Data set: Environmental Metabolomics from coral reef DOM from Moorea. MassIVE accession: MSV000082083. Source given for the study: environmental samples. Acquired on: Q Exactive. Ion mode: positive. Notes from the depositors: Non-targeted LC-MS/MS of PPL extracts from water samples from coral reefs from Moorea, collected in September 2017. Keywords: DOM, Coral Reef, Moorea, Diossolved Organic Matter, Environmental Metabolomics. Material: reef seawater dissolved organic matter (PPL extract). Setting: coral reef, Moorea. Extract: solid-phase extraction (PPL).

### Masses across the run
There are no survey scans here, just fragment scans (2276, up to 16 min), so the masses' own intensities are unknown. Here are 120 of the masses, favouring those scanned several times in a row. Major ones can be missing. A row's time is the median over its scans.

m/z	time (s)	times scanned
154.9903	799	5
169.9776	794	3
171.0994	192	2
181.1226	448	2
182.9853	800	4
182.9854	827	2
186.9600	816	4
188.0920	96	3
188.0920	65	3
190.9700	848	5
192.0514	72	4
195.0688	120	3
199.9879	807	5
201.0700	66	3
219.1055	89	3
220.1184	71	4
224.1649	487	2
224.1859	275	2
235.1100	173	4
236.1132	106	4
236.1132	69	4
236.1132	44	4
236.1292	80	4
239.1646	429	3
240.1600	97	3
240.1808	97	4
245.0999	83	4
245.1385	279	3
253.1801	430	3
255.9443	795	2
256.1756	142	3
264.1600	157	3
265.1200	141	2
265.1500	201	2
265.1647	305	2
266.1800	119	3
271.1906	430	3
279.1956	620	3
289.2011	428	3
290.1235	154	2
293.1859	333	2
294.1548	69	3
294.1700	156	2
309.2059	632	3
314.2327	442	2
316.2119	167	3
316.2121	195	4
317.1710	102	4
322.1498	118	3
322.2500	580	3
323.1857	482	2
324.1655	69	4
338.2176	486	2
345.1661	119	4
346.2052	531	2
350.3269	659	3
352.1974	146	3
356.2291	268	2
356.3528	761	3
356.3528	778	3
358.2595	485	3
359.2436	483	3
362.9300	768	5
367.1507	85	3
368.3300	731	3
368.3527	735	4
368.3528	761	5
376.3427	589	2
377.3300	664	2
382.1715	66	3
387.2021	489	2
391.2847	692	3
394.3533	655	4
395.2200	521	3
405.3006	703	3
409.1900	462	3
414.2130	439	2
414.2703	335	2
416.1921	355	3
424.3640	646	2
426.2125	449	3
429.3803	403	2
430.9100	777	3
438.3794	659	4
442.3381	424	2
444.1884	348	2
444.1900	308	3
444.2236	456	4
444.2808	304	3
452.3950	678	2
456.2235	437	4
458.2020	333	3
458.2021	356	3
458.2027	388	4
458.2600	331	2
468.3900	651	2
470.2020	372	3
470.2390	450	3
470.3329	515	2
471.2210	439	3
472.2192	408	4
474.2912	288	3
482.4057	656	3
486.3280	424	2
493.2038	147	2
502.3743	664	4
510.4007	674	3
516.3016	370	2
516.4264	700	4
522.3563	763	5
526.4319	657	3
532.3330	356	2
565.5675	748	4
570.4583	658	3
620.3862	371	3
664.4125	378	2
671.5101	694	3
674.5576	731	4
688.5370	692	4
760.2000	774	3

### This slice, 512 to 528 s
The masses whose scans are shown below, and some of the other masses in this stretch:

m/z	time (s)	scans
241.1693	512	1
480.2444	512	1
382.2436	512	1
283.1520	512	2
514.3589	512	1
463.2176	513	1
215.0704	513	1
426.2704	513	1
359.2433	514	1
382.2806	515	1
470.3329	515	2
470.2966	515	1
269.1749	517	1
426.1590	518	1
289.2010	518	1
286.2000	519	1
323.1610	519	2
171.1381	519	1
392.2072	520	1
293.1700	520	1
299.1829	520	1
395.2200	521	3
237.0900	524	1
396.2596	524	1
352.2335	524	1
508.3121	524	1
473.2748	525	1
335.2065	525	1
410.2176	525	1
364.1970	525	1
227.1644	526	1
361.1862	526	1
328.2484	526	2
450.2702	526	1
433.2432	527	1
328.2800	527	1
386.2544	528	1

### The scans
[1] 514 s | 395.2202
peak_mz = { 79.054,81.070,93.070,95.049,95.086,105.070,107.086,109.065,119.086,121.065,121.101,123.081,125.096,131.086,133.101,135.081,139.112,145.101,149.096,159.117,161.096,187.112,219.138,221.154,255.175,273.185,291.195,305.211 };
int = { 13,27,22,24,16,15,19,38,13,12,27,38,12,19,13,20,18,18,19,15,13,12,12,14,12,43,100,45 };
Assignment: Low-mass fragments fit 159.117 C12H15+, 149.096 C10H13O+, 145.101 C11H13+, 139.112 C9H15O+, 135.081 C9H11O+, 133.101 C10H13+, 131.086 C10H11+, 125.096 C8H13O+, 123.081 C8H11O+, 121.101 C9H13+, 121.065 C8H9O+, 119.086 C9H11+, 109.065 C7H9O+, 107.086 C8H11+, 105.070 C8H9+, 95.086 C7H11+, 95.049 C6H7O+, 93.070 C7H9+, 81.070 C6H9+, 79.054 C6H7+. No confident formula. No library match.

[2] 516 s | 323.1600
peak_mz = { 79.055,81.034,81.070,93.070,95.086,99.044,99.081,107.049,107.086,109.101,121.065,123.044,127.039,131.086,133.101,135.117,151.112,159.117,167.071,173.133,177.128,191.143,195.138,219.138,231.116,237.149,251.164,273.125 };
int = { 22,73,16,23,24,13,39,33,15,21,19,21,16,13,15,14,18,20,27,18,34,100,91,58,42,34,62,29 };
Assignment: Ion formula probably C16H23N2O5+. This spectrum alone may not be enough to confirm it.
Structure candidates for C16H22N2O5 [M+H]+, most likely first: Terezine C, COC1=NC(OC)(C(C)C)C(=O)NC1(O)C(O)c1ccccc1 (0.10); none of these (0.90)
Assigned peaks: 251.164: C15H23O3+; 237.149: C14H21O3+; 219.138: C14H19O2+; 195.138: C12H19O2+; 191.143: C13H19O+; 177.128: C12H17O+; 173.133: C13H17+; 167.071: C9H11O3+; 159.117: C12H15+; 151.112: C10H15O+; 135.117: C10H15+; 133.101: C10H13+; 131.086: C10H11+; 127.039: C6H7O3+; 123.044: C7H7O2+; 121.065: C8H9O+; 109.101: C8H13+; 107.086: C8H11+; 107.049: C7H7O+; 99.081: C6H11O+; 99.044: C5H7O2+; 95.086: C7H11+; 93.070: C7H9+; 81.070: C6H9+; 81.034: C5H5O+; 79.055: C6H7+

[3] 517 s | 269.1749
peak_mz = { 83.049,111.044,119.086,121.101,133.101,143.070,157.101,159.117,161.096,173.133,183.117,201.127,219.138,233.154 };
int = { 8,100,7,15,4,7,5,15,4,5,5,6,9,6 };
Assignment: C15H25O4+; most likely C15H24O4 as [M+H]+. No structure assigned.
Assigned peaks: 233.154: C15H21O2+; 219.138: C14H19O2+; 201.127: C14H17O+; 183.117: C14H15+; 173.133: C13H17+; 159.117: C12H15+; 157.101: C12H13+; 143.070: C7H11O3+; 121.101: C9H13+; 119.086: C9H11+; 111.044: C6H7O2+; 83.049: C5H7O+

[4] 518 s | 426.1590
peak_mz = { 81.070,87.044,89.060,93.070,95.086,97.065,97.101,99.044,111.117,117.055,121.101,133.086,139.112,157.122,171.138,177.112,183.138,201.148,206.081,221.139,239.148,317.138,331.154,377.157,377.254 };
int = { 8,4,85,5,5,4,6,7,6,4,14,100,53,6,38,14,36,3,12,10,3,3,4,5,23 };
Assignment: Candidate ion formulas, none certain: C20H28NO7S+ 0.56. Assuming C20H28NO7S+: fragment formulas: 221.139 C10H21O5+, 206.081 C11H12NO3+, 183.138 C11H19O2+, 177.112 C8H17O4+, 171.138 C10H19O2+, 157.122 C9H17O2+, 139.112 C9H15O+, 133.086 C6H13O3+, 121.101 C9H13+, 111.117 C8H15+, 99.044 C5H7O2+, 97.101 C7H13+, 95.086 C7H11+, 93.070 C7H9+, 89.060 C4H9O2+, 87.044 C4H7O2+, 81.070 C6H9+. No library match.

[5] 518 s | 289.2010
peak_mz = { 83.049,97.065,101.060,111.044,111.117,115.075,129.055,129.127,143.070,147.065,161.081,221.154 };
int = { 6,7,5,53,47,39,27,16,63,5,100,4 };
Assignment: C15H29O5+; most likely C15H28O5 as [M+H]+. No structure assigned.
Structure candidates for C15H28O5 [M+H]+, most likely first: O=C(O)CCCCCC(=O)OCCCCCCCCO (in silico) (0.09); COC(=O)CCCCC(=O)OCCCCCCCCO (in silico) (0.06); none of these (0.85)
Assigned peaks: 221.154: C14H21O2+; 161.081: C7H13O4+; 147.065: C6H11O4+; 143.070: C7H11O3+; 129.127: C8H17O+; 129.055: C6H9O3+; 115.075: C6H11O2+; 111.117: C8H15+; 111.044: C6H7O2+; 101.060: C5H9O2+; 97.065: C6H9O+; 83.049: C5H7O+

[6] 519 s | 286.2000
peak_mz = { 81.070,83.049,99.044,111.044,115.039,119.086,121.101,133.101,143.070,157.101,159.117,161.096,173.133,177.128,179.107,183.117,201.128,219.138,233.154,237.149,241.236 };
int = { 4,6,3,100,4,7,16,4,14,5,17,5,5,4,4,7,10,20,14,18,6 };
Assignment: Low-mass fragments fit 143.070 C7H11O3+, 121.101 C9H13+, 111.044 C6H7O2+, 83.049 C5H7O+. No confident formula. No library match.

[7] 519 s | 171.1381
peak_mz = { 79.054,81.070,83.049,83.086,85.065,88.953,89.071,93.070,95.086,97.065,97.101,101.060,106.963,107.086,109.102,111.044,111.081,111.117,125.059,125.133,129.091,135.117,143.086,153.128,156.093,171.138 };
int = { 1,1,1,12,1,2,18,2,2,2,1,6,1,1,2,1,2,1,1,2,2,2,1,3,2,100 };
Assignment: C10H19O2+; most likely C10H18O2 as [M+H]+. No structure assigned.
Assigned peaks: 171.138: C10H19O2+ (precursor); 153.128: C10H17O+; 135.117: C10H15+; 129.091: C7H13O2+; 125.133: C9H17+; 111.117: C8H15+; 111.081: C7H11O+; 109.102: C8H13+; 107.086: C8H11+; 101.060: C5H9O2+; 97.101: C7H13+; 97.065: C6H9O+; 95.086: C7H11+; 93.070: C7H9+; 85.065: C5H9O+; 83.086: C6H11+; 83.049: C5H7O+; 81.070: C6H9+; 79.054: C6H7+

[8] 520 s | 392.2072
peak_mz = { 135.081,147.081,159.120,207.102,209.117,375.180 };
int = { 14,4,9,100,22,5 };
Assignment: C21H30NO6+; most likely C21H26O6 as [M+NH4]+. No structure assigned.
Assigned peaks: 375.180: C21H27O6+; 209.117: C12H17O3+; 207.102: C12H15O3+; 147.081: C10H11O+; 135.081: C9H11O+

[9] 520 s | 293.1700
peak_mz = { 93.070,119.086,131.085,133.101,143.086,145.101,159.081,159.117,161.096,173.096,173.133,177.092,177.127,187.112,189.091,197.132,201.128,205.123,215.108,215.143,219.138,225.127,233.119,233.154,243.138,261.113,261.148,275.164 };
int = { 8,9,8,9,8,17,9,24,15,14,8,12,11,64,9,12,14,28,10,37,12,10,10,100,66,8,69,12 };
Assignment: Low-mass fragments fit 173.133 C13H17+, 159.117 C12H15+, 145.101 C11H13+, 143.086 C11H11+, 133.101 C10H13+, 131.085 C10H11+, 119.086 C9H11+, 93.070 C7H9+. No confident formula. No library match.

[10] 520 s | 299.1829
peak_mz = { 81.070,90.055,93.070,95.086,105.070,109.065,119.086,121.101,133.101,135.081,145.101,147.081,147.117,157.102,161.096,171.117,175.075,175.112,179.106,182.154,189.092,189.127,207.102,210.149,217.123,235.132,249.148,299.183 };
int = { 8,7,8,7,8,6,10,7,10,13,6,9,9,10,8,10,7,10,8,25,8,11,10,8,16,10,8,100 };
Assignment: C14H28NaO5+; most likely C14H28O5 as [M+Na]+. No structure assigned. This ion alone may not settle the call.
Assigned peaks: 299.183: C14H28NaO5+ (precursor); 189.127: C13H17O+; 179.106: C11H15O2+; 175.112: C12H15O+; 171.117: C13H15+; 161.096: C11H13O+; 157.102: C12H13+; 147.117: C11H15+; 147.081: C10H11O+; 145.101: C11H13+; 135.081: C9H11O+; 133.101: C10H13+; 121.101: C9H13+; 119.086: C9H11+; 109.065: C7H9O+; 105.070: C8H9+; 95.086: C7H11+; 93.070: C7H9+; 81.070: C6H9+

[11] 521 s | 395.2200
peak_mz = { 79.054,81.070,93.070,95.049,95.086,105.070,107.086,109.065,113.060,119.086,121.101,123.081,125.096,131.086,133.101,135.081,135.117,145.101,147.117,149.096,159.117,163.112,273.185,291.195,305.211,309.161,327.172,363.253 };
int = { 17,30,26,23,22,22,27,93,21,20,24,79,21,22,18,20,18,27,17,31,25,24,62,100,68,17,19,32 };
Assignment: Low-mass fragments fit 163.112 C11H15O+, 159.117 C12H15+, 149.096 C10H13O+, 147.117 C11H15+, 145.101 C11H13+, 135.117 C10H15+, 135.081 C9H11O+, 133.101 C10H13+, 131.086 C10H11+, 125.096 C8H13O+, 123.081 C8H11O+, 121.101 C9H13+, 119.086 C9H11+, 113.060 C6H9O2+, 109.065 C7H9O+, 107.086 C8H11+, 105.070 C8H9+, 95.086 C7H11+, 95.049 C6H7O+, 93.070 C7H9+, 81.070 C6H9+, 79.054 C6H7+. No confident formula. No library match.

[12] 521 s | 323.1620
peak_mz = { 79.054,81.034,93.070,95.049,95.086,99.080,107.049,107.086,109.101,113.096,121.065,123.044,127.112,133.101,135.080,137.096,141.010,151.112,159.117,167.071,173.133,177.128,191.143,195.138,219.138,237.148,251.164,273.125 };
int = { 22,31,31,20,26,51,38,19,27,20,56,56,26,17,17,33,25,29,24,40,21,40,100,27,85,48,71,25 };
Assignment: Low-mass fragments fit 173.133 C13H17+, 167.071 C9H11O3+, 159.117 C12H15+, 151.112 C10H15O+, 137.096 C9H13O+, 135.080 C9H11O+, 133.101 C10H13+, 127.112 C8H15O+, 123.044 C7H7O2+, 121.065 C8H9O+, 113.096 C7H13O+, 109.101 C8H13+, 107.086 C8H11+, 107.049 C7H7O+, 99.080 C6H11O+, 95.086 C7H11+, 95.049 C6H7O+, 93.070 C7H9+, 81.034 C5H5O+, 79.054 C6H7+. Candidate ion formulas, none certain: C19H24NaO3+ 0.12. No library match.

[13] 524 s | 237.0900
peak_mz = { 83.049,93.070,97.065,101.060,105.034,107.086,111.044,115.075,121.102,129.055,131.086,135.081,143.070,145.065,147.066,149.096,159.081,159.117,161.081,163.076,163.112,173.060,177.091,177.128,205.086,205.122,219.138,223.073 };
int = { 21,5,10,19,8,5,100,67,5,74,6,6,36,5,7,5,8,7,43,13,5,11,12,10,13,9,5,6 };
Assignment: Ion formula probably C10H18ClO4+.
Assigned peaks: 223.073: C9H16ClO4+; 161.081: C7H13O4+; 149.096: C10H13O+; 147.066: C6H11O4+; 143.070: C7H11O3+; 135.081: C9H11O+; 131.086: C10H11+; 129.055: C6H9O3+; 121.102: C9H13+; 115.075: C6H11O2+; 111.044: C6H7O2+; 107.086: C8H11+; 105.034: C7H5O+; 101.060: C5H9O2+; 97.065: C6H9O+; 93.070: C7H9+; 83.049: C5H7O+

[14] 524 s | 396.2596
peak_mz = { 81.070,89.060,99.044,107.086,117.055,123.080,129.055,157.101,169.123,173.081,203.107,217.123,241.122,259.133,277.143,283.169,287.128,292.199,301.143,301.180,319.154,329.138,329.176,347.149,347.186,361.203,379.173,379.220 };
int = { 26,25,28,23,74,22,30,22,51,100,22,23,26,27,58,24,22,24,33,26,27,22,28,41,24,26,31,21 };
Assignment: [M+NH4]+ of C18H34O8; a weak lead is CCCCOCCOCCOCCOCCOC(=O)CCCCC(=O)O or something close to it.
Structure candidates for C18H34O8 [M+NH4]+, most likely first: CCCCOCCOCCOCCOCCOC(=O)CCCCC(=O)O (0.16); none of these (0.84)
Assigned peaks: 217.123: C14H17O2+; 203.107: C13H15O2+; 173.081: C8H13O4+; 169.123: C10H17O2+; 157.101: C12H13+; 129.055: C6H9O3+; 123.080: C8H11O+; 117.055: C5H9O3+; 107.086: C8H11+; 99.044: C5H7O2+; 89.060: C4H9O2+; 81.070: C6H9+

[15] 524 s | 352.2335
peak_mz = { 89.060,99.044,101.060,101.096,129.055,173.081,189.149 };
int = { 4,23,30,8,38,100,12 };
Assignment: C16H34NO7+; most likely C16H30O7 as [M+NH4]+. No structure assigned.
Structure candidates for C16H30O7 [M+NH4]+, most likely first: CCCCOCCOCCOCCOC(=O)CCCC(=O)OC (in silico) (0.18); none of these (0.82)
Assigned peaks: 189.149: C10H21O3+; 173.081: C8H13O4+; 129.055: C6H9O3+; 101.096: C6H13O+; 101.060: C5H9O2+; 99.044: C5H7O2+; 89.060: C4H9O2+

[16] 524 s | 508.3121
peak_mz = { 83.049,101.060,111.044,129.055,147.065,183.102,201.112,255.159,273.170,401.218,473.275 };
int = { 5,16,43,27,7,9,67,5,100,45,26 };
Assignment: C24H46NO10+; most likely C24H42O10 as [M+NH4]+. No structure assigned.
Structure candidates for C24H42O10 [M+NH4]+, most likely first: O=C(CCCCC(=O)OCCCCOC(=O)CCCCC(=O)OCCCCO)OCCCCO (0.40); none of these (0.60)
Assigned peaks: 473.275: C24H41O9+; 273.170: C14H25O5+; 255.159: C14H23O4+; 201.112: C10H17O4+; 183.102: C10H15O3+; 147.065: C6H11O4+; 129.055: C6H9O3+; 111.044: C6H7O2+; 101.060: C5H9O2+; 83.049: C5H7O+

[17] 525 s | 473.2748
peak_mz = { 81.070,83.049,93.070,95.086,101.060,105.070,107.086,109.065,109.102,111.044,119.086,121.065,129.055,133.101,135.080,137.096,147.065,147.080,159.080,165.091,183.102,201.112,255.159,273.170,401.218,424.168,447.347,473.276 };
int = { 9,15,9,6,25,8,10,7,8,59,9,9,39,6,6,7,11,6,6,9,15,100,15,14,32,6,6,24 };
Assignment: Appears at about the same time as scan 16, and the two masses fit one molecule, C24H42O10, as [M+NH4]+ there and [M+H-H2O]+ here. The ion is then C24H41O9+.
Assigned peaks: 473.276: C24H41O9+ (precursor); 401.218: C20H33O8+; 273.170: C14H25O5+; 255.159: C14H23O4+; 201.112: C10H17O4+; 183.102: C10H15O3+; 165.091: C10H13O2+; 159.080: C11H11O+; 147.080: C10H11O+; 147.065: C6H11O4+; 137.096: C9H13O+; 135.080: C9H11O+; 133.101: C10H13+; 129.055: C6H9O3+; 121.065: C8H9O+; 119.086: C9H11+; 111.044: C6H7O2+; 109.102: C8H13+; 109.065: C7H9O+; 107.086: C8H11+; 105.070: C8H9+; 101.060: C5H9O2+; 95.086: C7H11+; 93.070: C7H9+; 83.049: C5H7O+; 81.070: C6H9+

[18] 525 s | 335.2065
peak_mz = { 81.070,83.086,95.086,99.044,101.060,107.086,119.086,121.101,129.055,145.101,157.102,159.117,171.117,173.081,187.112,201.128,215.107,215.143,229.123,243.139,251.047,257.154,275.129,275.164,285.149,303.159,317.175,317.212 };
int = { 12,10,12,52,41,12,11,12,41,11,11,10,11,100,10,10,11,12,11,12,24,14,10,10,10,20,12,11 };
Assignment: Elutes with scan 15, and the two masses fit one molecule, C16H30O7, as [M+NH4]+ there and [M+H]+ here. The ion is then C16H31O7+.
Structure candidates for C16H30O7 [M+H]+, most likely first: CCCCOCCOCCOCCOC(=O)CCCC(=O)OC (in silico) (0.13); none of these (0.87)
Assigned peaks: 215.143: C15H19O+; 201.128: C14H17O+; 187.112: C13H15O+; 173.081: C8H13O4+; 171.117: C13H15+; 159.117: C12H15+; 145.101: C11H13+; 129.055: C6H9O3+; 121.101: C9H13+; 119.086: C9H11+; 107.086: C8H11+; 101.060: C5H9O2+; 99.044: C5H7O2+; 95.086: C7H11+; 83.086: C6H11+; 81.070: C6H9+

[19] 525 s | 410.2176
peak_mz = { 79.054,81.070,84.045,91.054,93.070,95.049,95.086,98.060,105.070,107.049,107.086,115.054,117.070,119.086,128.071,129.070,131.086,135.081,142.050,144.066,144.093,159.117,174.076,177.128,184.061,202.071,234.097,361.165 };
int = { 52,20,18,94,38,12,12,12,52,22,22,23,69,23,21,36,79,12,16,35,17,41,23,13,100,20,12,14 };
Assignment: Composition C21H32NO7+; not identified further.
Assigned peaks: 361.165: C20H25O6+; 234.097: C9H16NO6+; 202.071: C8H12NO5+; 184.061: C8H10NO4+; 177.128: C12H17O+; 174.076: C7H12NO4+; 159.117: C12H15+; 144.093: C11H12+•; 135.081: C9H11O+; 131.086: C10H11+; 129.070: C10H9+; 119.086: C9H11+; 117.070: C9H9+; 115.054: C9H7+; 107.086: C8H11+; 107.049: C7H7O+; 105.070: C8H9+; 95.086: C7H11+; 95.049: C6H7O+; 93.070: C7H9+; 91.054: C7H7+; 81.070: C6H9+; 79.054: C6H7+

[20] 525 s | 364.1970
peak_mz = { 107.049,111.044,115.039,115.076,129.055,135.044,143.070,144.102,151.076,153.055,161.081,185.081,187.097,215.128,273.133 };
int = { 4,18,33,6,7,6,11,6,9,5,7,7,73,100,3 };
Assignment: Composition C16H30NO8+; not identified further.
Assigned peaks: 215.128: C11H19O4+; 187.097: C9H15O4+; 185.081: C9H13O4+; 161.081: C7H13O4+; 153.055: C8H9O3+; 151.076: C9H11O2+; 143.070: C7H11O3+; 135.044: C8H7O2+; 129.055: C6H9O3+; 115.076: C6H11O2+; 115.039: C5H7O3+; 111.044: C6H7O2+

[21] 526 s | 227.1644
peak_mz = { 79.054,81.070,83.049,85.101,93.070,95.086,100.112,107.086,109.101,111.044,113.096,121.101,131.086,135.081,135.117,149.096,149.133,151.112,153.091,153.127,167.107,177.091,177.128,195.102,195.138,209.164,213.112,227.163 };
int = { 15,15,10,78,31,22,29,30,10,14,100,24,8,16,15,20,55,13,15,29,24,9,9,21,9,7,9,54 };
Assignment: Composition C13H23O3+; not identified further.
Assigned peaks: 227.163: C13H23O3+ (precursor); 195.138: C12H19O2+; 177.128: C12H17O+; 167.107: C10H15O2+; 153.127: C10H17O+; 153.091: C9H13O2+; 151.112: C10H15O+; 149.133: C11H17+; 149.096: C10H13O+; 135.117: C10H15+; 131.086: C10H11+; 121.101: C9H13+; 113.096: C7H13O+; 111.044: C6H7O2+; 109.101: C8H13+; 107.086: C8H11+; 95.086: C7H11+; 93.070: C7H9+; 85.101: C6H13+; 83.049: C5H7O+; 81.070: C6H9+; 79.054: C6H7+

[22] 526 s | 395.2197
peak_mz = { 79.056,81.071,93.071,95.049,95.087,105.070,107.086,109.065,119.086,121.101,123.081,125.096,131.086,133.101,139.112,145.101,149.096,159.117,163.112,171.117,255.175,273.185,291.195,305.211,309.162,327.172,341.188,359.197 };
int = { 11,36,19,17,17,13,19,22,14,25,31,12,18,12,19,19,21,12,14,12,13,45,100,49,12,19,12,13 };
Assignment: Neutral losses: 3 H2O to 341.188. Low-mass fragments fit 171.117 C13H15+, 163.112 C11H15O+, 159.117 C12H15+, 149.096 C10H13O+, 145.101 C11H13+, 139.112 C9H15O+, 133.101 C10H13+, 131.086 C10H11+, 125.096 C8H13O+, 123.081 C8H11O+, 121.101 C9H13+, 119.086 C9H11+, 109.065 C7H9O+, 107.086 C8H11+, 105.070 C8H9+, 95.049 C6H7O+. Candidate ion formulas, none certain: C23H32NaO4+ 0.09. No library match.

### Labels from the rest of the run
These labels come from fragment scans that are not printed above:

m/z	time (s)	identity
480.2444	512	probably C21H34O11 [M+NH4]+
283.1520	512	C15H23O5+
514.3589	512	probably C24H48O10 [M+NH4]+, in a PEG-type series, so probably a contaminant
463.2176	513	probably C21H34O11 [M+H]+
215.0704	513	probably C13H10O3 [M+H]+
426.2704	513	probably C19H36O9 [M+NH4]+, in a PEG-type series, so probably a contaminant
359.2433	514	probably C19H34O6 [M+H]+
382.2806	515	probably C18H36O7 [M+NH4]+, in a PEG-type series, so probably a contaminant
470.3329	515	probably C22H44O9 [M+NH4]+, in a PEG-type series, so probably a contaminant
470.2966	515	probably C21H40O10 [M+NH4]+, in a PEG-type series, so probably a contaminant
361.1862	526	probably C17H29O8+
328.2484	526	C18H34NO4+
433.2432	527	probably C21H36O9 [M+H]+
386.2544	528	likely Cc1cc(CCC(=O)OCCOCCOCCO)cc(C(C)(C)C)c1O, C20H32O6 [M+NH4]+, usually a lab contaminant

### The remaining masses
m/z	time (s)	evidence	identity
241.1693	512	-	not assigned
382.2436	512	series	probably a PEG-type polymer or detergent, in a series with steps of C2H4O
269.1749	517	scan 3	probably C15H24O4 [M+H]+
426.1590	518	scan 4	not assigned
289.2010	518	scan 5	probably C15H28O5 [M+H]+
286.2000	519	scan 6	not assigned
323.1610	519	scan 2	tentatively C16H23N2O5+
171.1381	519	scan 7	probably C10H18O2 [M+H]+
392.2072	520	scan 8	probably C21H26O6 [M+NH4]+
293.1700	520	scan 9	not assigned
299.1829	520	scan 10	probably C14H28O5 [M+Na]+
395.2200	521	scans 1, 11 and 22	not assigned
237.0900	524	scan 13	tentatively C10H18ClO4+
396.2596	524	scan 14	tentatively CCCCOCCOCCOCCOCCOC(=O)CCCCC(=O)O or an isomer, C18H34O8 [M+NH4]+, usually a lab contaminant
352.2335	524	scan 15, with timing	probably [M+NH4]+ of the molecule that gives 335.2065 (C16H30O7)
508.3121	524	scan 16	probably C24H42O10 [M+NH4]+
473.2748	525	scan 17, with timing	probably [M+H-H2O]+ of the molecule that gives 508.3121 (C24H42O10)
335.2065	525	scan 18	probably C16H30O7 [M+H]+
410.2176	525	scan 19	C21H32NO7+
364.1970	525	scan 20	C16H30NO8+
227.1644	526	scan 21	C13H23O3+
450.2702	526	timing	probably [M+NH4]+ of the molecule that gives 433.2432 (C21H36O9)
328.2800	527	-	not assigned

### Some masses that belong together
- At 524 s, 2 masses probably come from one molecule, C24H42O10: 508.3121 [M+NH4]+ and 473.2748 [M+H-H2O]+.
- At 525 s, 2 masses probably come from one molecule, C16H30O7: 335.2065 [M+H]+ and 352.2335 [M+NH4]+.
- At 527 s, 2 masses probably come from one molecule, C21H36O9: 433.2432 [M+H]+ and 450.2702 [M+NH4]+.